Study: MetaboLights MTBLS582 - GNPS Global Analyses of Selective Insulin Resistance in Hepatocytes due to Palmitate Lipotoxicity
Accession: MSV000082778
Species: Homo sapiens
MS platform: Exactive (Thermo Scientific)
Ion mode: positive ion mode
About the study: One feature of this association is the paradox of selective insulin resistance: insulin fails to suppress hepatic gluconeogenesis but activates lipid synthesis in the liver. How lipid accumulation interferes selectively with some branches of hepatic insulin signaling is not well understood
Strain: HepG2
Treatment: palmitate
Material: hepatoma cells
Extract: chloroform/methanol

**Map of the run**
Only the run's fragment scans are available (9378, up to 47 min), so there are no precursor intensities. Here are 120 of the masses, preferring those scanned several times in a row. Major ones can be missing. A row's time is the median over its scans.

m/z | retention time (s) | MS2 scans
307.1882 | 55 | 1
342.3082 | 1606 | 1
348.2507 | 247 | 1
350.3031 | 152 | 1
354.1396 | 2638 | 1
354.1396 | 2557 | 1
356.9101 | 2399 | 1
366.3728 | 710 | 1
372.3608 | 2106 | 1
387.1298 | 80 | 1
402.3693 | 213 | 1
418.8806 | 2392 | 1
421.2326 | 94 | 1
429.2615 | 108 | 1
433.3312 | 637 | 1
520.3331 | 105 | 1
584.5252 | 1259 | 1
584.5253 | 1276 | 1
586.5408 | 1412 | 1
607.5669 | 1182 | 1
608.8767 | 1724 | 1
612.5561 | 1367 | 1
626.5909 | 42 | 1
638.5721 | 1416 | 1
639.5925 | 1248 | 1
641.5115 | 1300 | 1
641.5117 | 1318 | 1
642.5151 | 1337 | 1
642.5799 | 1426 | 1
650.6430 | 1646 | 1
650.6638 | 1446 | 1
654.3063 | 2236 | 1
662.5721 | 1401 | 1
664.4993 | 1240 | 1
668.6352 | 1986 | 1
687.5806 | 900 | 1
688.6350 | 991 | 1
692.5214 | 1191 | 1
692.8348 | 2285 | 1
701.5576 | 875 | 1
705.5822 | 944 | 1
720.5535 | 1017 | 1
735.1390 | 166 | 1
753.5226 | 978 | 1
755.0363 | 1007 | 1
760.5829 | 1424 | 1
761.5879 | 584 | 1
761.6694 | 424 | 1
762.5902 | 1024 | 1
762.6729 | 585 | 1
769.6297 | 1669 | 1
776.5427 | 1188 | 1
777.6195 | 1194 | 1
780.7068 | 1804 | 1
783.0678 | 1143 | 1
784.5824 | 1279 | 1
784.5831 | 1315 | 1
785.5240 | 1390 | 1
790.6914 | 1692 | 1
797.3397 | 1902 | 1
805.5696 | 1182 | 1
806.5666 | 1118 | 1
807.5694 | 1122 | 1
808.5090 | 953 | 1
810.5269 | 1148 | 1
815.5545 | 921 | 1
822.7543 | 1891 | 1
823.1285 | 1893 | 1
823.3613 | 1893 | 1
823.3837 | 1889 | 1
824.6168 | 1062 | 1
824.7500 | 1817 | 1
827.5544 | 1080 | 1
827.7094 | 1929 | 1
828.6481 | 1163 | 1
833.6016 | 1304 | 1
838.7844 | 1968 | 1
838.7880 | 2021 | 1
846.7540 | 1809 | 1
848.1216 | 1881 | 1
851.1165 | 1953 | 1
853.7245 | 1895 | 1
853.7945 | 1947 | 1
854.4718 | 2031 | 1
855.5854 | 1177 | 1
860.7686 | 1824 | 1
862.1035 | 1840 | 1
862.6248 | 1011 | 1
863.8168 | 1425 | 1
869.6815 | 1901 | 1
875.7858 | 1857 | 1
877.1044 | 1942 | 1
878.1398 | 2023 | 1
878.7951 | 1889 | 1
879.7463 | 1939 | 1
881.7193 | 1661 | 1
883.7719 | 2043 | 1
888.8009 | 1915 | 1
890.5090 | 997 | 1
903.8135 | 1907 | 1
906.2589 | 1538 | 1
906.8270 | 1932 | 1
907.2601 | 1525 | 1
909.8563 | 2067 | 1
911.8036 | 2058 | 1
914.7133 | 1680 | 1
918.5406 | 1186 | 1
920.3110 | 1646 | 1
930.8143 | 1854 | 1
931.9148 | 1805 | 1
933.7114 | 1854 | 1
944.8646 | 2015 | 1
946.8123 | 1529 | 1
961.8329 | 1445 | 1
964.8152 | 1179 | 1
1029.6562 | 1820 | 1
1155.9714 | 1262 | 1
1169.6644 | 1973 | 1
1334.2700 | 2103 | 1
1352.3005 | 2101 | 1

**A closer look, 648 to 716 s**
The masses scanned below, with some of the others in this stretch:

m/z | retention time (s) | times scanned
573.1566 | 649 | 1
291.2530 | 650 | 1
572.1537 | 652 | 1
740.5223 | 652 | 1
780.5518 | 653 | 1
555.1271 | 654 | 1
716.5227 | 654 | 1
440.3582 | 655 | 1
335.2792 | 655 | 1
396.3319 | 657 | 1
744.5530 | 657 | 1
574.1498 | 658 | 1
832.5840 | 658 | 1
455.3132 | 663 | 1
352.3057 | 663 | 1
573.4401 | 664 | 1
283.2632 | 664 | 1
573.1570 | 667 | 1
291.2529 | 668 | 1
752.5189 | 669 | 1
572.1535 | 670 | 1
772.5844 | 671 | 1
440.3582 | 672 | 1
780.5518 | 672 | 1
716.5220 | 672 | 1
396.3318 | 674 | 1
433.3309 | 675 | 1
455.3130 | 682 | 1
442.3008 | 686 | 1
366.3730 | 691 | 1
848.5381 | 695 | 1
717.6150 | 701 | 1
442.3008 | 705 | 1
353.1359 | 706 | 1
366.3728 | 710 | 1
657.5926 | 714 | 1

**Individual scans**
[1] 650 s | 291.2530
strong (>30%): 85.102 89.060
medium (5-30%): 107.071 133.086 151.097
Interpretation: Likely formula C16H34O4 ([M+H]+, ion C16H35O4+). (p = 1.00).
Peak formulas, by exact mass: m/z 151.097 C6H15O4+; m/z 107.071 C4H11O3+; m/z 85.102 C6H13+

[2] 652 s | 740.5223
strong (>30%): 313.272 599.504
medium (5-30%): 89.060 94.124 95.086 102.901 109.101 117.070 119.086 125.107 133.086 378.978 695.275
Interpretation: Level 3: PE 36:4 | C41H74NO8P | [M+H]+.
Peak formulas, by exact mass: m/z 599.504 C39H67O4+; m/z 119.086 C9H11+; m/z 117.070 C9H9+; m/z 109.101 C8H13+; m/z 95.086 C7H11+

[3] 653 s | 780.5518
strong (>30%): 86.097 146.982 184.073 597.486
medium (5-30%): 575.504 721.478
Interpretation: The ion is C42H80NNaO8P+. (p = 0.99).
Peak formulas, by exact mass: m/z 721.478 C39H71NaO8P+ (C3H9N lost); m/z 146.982 C2H5NaO4P+; m/z 86.097 C5H12N+

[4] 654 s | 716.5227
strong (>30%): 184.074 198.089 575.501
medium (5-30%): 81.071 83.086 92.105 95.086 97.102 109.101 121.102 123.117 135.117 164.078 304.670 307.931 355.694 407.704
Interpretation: The ion is C39H75NO8P+. (p = 1.00).
Peak formulas, by exact mass: m/z 198.089 C6H17NO4P+; m/z 184.074 C5H15NO4P+; m/z 135.117 C10H15+; m/z 123.117 C9H15+; m/z 121.102 C9H13+; m/z 109.101 C8H13+; m/z 97.102 C7H13+; m/z 95.086 C7H11+; m/z 83.086 C6H11+; m/z 81.071 C6H9+

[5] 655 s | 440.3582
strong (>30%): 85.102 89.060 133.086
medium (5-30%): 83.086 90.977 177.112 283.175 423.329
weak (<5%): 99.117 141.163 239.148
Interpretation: Likely formula C22H46O7 ([M+NH4]+, ion C22H50NO7+). (p = 0.99). Class: Organooxygen compounds.
Possible structures for C22H46O7 [M+NH4]+ (probability): CCCCCCCCCCOCCOCCOCCOCCOCCOCCO 0.45; CC(C)CCCCCCCOCCOCCOCCOCCOCCOCCO 0.06; not listed 0.49
Peak formulas, by exact mass: m/z 141.163 C10H21+; m/z 133.086 C6H13O3+; m/z 99.117 C7H15+; m/z 89.060 C4H9O2+; m/z 85.102 C6H13+; m/z 83.086 C6H11+

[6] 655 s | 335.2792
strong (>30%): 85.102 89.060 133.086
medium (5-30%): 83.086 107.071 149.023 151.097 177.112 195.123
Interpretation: Likely formula C18H38O5 ([M+H]+, ion C18H39O5+). (p = 0.98).
Peak formulas, by exact mass: m/z 195.123 C8H19O5+; m/z 151.097 C6H15O4+; m/z 107.071 C4H11O3+; m/z 85.102 C6H13+; m/z 83.086 C6H11+

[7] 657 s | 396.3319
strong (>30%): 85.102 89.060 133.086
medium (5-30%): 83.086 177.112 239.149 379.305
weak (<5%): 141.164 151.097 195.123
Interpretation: Likely formula C20H42O6 ([M+NH4]+, ion C20H46NO6+). (p = 0.97).
Possible structures for C20H42O6 [M+NH4]+ (probability): 2-[2-[2-[2-(2-decoxyethoxy)ethoxy]ethoxy]ethoxy]ethanol, CCCCCCCCCCOCCOCCOCCOCCOCCO 0.52; CCCCC(C)CCCCOCCOCCOCCOCCOCCO 0.06; CCCCCCC(C)CCOCCOCCOCCOCCOCCO 0.05; CC(C)CCCCCCCOCCOCCOCCOCCOCCO 0.04; CCCCCC(C)CCCOCCOCCOCCOCCOCCO 0.04; not listed 0.29
Peak formulas, by exact mass: m/z 195.123 C8H19O5+; m/z 177.112 C8H17O4+; m/z 151.097 C6H15O4+; m/z 141.164 C10H21+; m/z 133.086 C6H13O3+; m/z 89.060 C4H9O2+; m/z 85.102 C6H13+; m/z 83.086 C6H11+

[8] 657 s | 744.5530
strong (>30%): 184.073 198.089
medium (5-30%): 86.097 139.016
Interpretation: Likely formula C41H78NO8P ([M+H]+, ion C41H79NO8P+). (p = 0.97).
Peak formulas, by exact mass: m/z 198.089 C6H17NO4P+; m/z 184.073 C5H15NO4P+; m/z 139.016 C3H8O4P+; m/z 86.097 C5H12N+

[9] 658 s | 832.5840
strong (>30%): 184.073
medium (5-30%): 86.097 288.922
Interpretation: Likely formula C48H82NO8P ([M+H]+, ion C48H83NO8P+). (p = 0.97). Class: Glycerophospholipids.
Peak formulas, by exact mass: m/z 184.073 C5H15NO4P+; m/z 86.097 C5H12N+

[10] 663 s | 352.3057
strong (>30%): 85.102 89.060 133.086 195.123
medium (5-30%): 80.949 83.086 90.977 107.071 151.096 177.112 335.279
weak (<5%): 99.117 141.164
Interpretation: Likely formula C18H38O5 ([M+NH4]+, ion C18H42NO5+). (p = 0.99).
Possible structures for C18H38O5 [M+NH4]+ (probability): 2-[2-[2-(2-decoxyethoxy)ethoxy]ethoxy]ethanol, CCCCCCCCCCOCCOCCOCCOCCO 0.20; 2-[2-[2-[2-(8-methylnonoxy)ethoxy]ethoxy]ethoxy]ethanol, CC(C)CCCCCCCOCCOCCOCCOCCO 0.05; not listed 0.75
Peak formulas, by exact mass: m/z 195.123 C8H19O5+; m/z 151.096 C6H15O4+; m/z 141.164 C10H21+; m/z 107.071 C4H11O3+; m/z 99.117 C7H15+; m/z 85.102 C6H13+; m/z 83.086 C6H11+

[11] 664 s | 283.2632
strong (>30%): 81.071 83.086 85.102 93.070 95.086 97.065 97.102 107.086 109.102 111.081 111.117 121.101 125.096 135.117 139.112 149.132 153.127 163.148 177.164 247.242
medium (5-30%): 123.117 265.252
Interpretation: The ion is C18H35O2+. (p = 1.00).
Peak formulas, by exact mass: m/z 153.127 C10H17O+; m/z 149.132 C11H17+; m/z 139.112 C9H15O+; m/z 135.117 C10H15+; m/z 125.096 C8H13O+; m/z 123.117 C9H15+; m/z 121.101 C9H13+; m/z 111.117 C8H15+; m/z 111.081 C7H11O+; m/z 109.102 C8H13+; m/z 107.086 C8H11+; m/z 97.102 C7H13+; m/z 97.065 C6H9O+; m/z 95.086 C7H11+; m/z 93.070 C7H9+; m/z 85.102 C6H13+; m/z 83.086 C6H11+; m/z 81.071 C6H9+

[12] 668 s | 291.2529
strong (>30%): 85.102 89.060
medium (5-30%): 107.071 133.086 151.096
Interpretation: Likely formula C16H34O4 ([M+H]+, ion C16H35O4+). (p = 1.00). Class: Organooxygen compounds.
Peak formulas, by exact mass: m/z 151.096 C6H15O4+; m/z 107.071 C4H11O3+; m/z 85.102 C6H13+

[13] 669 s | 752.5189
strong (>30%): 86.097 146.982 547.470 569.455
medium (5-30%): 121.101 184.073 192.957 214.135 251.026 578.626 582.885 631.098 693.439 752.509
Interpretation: Likely formula C40H76NO8P ([M+Na]+, ion C40H76NNaO8P+). (p = 0.94).
Peak formulas, by exact mass: m/z 547.470 C33H64NaO4+; m/z 146.982 C2H5NaO4P+; m/z 121.101 C9H13+; m/z 86.097 C5H12N+

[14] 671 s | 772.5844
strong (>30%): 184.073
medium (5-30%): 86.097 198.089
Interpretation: The ion is C43H83NO8P+. (p = 0.99).
Peak formulas, by exact mass: m/z 198.089 C6H17NO4P+; m/z 184.073 C5H15NO4P+; m/z 86.097 C5H12N+

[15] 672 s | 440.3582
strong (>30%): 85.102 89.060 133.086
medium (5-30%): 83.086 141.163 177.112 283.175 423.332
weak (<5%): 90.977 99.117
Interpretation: Likely formula C22H46O7 ([M+NH4]+, ion C22H50NO7+). (p = 0.99).
Possible structures for C22H46O7 [M+NH4]+ (probability): CCCCCCCCCCOCCOCCOCCOCCOCCOCCO 0.45; CC(C)CCCCCCCOCCOCCOCCOCCOCCOCCO 0.06; not listed 0.49
Peak formulas, by exact mass: m/z 423.332 C22H47O7+ (NH3 lost); m/z 283.175 C12H27O7+; m/z 177.112 C8H17O4+; m/z 141.163 C10H21+; m/z 133.086 C6H13O3+; m/z 99.117 C7H15+; m/z 89.060 C4H9O2+; m/z 85.102 C6H13+; m/z 83.086 C6H11+

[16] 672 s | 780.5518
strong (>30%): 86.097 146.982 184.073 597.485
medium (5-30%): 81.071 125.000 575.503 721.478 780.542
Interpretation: The ion is C42H80NNaO8P+. (p = 0.99).
Peak formulas, by exact mass: m/z 575.503 C35H68NaO4+; m/z 146.982 C2H5NaO4P+; m/z 86.097 C5H12N+; m/z 81.071 C6H9+

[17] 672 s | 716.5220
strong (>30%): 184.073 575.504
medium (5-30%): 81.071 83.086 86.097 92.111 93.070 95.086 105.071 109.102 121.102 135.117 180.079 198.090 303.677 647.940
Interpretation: The ion is C39H75NO8P+. (p = 1.00).
Peak formulas, by exact mass: m/z 575.504 C37H67O4+; m/z 198.090 C6H17NO4P+; m/z 184.073 C5H15NO4P+; m/z 180.079 C6H15NO3P+; m/z 135.117 C10H15+; m/z 121.102 C9H13+; m/z 109.102 C8H13+; m/z 105.071 C8H9+; m/z 95.086 C7H11+; m/z 93.070 C7H9+; m/z 86.097 C5H12N+; m/z 83.086 C6H11+; m/z 81.071 C6H9+

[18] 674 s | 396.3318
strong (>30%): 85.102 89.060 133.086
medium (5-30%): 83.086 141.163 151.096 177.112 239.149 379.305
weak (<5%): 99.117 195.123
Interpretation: Likely formula C20H42O6 ([M+NH4]+, ion C20H46NO6+). (p = 0.97).
Possible structures for C20H42O6 [M+NH4]+ (probability): 2-[2-[2-[2-(2-decoxyethoxy)ethoxy]ethoxy]ethoxy]ethanol, CCCCCCCCCCOCCOCCOCCOCCOCCO 0.52; CCCCC(C)CCCCOCCOCCOCCOCCOCCO 0.06; CCCCCCC(C)CCOCCOCCOCCOCCOCCO 0.05; CC(C)CCCCCCCOCCOCCOCCOCCOCCO 0.04; CCCCCC(C)CCCOCCOCCOCCOCCOCCO 0.04; not listed 0.29
Peak formulas, by exact mass: m/z 195.123 C8H19O5+; m/z 177.112 C8H17O4+; m/z 151.096 C6H15O4+; m/z 141.163 C10H21+; m/z 133.086 C6H13O3+; m/z 99.117 C7H15+; m/z 89.060 C4H9O2+; m/z 85.102 C6H13+; m/z 83.086 C6H11+

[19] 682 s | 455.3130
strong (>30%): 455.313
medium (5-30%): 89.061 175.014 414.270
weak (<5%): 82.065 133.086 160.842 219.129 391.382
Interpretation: Low-mass fragments fit 89.061 C4H9O2+, 82.065 C5H8N+.

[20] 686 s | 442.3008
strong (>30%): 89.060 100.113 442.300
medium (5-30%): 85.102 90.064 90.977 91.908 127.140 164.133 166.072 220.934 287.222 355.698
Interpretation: Low-mass fragments fit 100.113 C6H14N+, 89.060 C4H9O2+, 85.102 C6H13+.

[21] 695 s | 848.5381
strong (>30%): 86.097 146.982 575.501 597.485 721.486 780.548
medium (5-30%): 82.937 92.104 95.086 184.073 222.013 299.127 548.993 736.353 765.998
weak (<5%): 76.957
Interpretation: Low-mass fragments fit 95.086 C7H11+, 86.097 C5H12N+.

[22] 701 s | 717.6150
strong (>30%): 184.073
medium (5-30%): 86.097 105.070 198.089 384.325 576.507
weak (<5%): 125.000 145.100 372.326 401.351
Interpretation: Low-mass fragments fit 105.070 C8H9+, 86.097 C5H12N+.

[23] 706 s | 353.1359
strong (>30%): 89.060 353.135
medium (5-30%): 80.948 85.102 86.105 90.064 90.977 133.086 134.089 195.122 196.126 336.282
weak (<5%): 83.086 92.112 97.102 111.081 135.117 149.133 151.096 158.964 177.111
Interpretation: Low-mass fragments fit 149.133 C11H17+, 97.102 C7H13+, 89.060 C4H9O2+, 85.102 C6H13+, 83.086 C6H11+.

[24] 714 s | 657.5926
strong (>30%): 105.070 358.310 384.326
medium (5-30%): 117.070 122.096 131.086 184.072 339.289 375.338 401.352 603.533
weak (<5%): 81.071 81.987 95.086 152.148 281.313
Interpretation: Tentative composition C42H77N2O3+.

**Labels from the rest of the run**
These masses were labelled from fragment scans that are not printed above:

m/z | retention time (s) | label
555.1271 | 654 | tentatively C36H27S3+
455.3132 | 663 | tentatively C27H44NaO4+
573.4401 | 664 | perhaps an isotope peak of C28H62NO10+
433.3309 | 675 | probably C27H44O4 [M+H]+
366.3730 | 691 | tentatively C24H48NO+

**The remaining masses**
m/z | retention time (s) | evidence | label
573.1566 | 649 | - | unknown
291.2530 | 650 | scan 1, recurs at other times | probably C16H34O4 [M+H]+ (perhaps background, or a peak's tail)
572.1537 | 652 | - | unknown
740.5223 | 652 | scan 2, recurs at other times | PE 36:4, C41H74NO8P [M+H]+ (perhaps background, or a peak's tail)
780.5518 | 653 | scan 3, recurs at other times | C42H80NNaO8P+ (perhaps background, or a peak's tail)
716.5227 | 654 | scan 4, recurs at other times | C39H75NO8P+ (perhaps background, or a peak's tail)
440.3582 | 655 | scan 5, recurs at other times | probably C22H46O7 [M+NH4]+ (perhaps background, or a peak's tail)
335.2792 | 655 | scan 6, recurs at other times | probably C18H38O5 [M+H]+ (perhaps background, or a peak's tail)
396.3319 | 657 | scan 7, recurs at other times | probably C20H42O6 [M+NH4]+ (perhaps background, or a peak's tail)
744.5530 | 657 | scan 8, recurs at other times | probably C41H78NO8P [M+H]+ (perhaps background, or a peak's tail)
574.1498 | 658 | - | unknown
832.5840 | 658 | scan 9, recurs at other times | probably C48H82NO8P [M+H]+ (perhaps background, or a peak's tail)
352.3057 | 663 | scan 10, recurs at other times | probably C18H38O5 [M+NH4]+ (perhaps background, or a peak's tail)
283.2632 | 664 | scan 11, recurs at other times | C18H35O2+ (perhaps background, or a peak's tail)
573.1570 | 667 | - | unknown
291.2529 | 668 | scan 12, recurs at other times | probably C16H34O4 [M+H]+ (perhaps background, or a peak's tail)
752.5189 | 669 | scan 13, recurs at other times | probably C40H76NO8P [M+Na]+ (perhaps background, or a peak's tail)
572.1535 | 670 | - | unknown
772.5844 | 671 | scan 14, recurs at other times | C43H83NO8P+ (perhaps background, or a peak's tail)
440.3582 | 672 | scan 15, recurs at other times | probably C22H46O7 [M+NH4]+ (perhaps background, or a peak's tail)
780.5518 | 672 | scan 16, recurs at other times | C42H80NNaO8P+ (perhaps background, or a peak's tail)
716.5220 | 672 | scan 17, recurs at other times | C39H75NO8P+ (perhaps background, or a peak's tail)
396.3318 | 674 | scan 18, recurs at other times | probably C20H42O6 [M+NH4]+ (perhaps background, or a peak's tail)
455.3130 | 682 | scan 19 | unknown
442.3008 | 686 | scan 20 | unknown
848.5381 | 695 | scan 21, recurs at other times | unknown (perhaps background, or a peak's tail)
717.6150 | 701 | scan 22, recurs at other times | unknown (perhaps background, or a peak's tail)
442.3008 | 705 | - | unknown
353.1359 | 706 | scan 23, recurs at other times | unknown (perhaps background, or a peak's tail)
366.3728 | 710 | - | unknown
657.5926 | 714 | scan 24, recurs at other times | tentatively C42H77N2O3+ (perhaps background, or a peak's tail)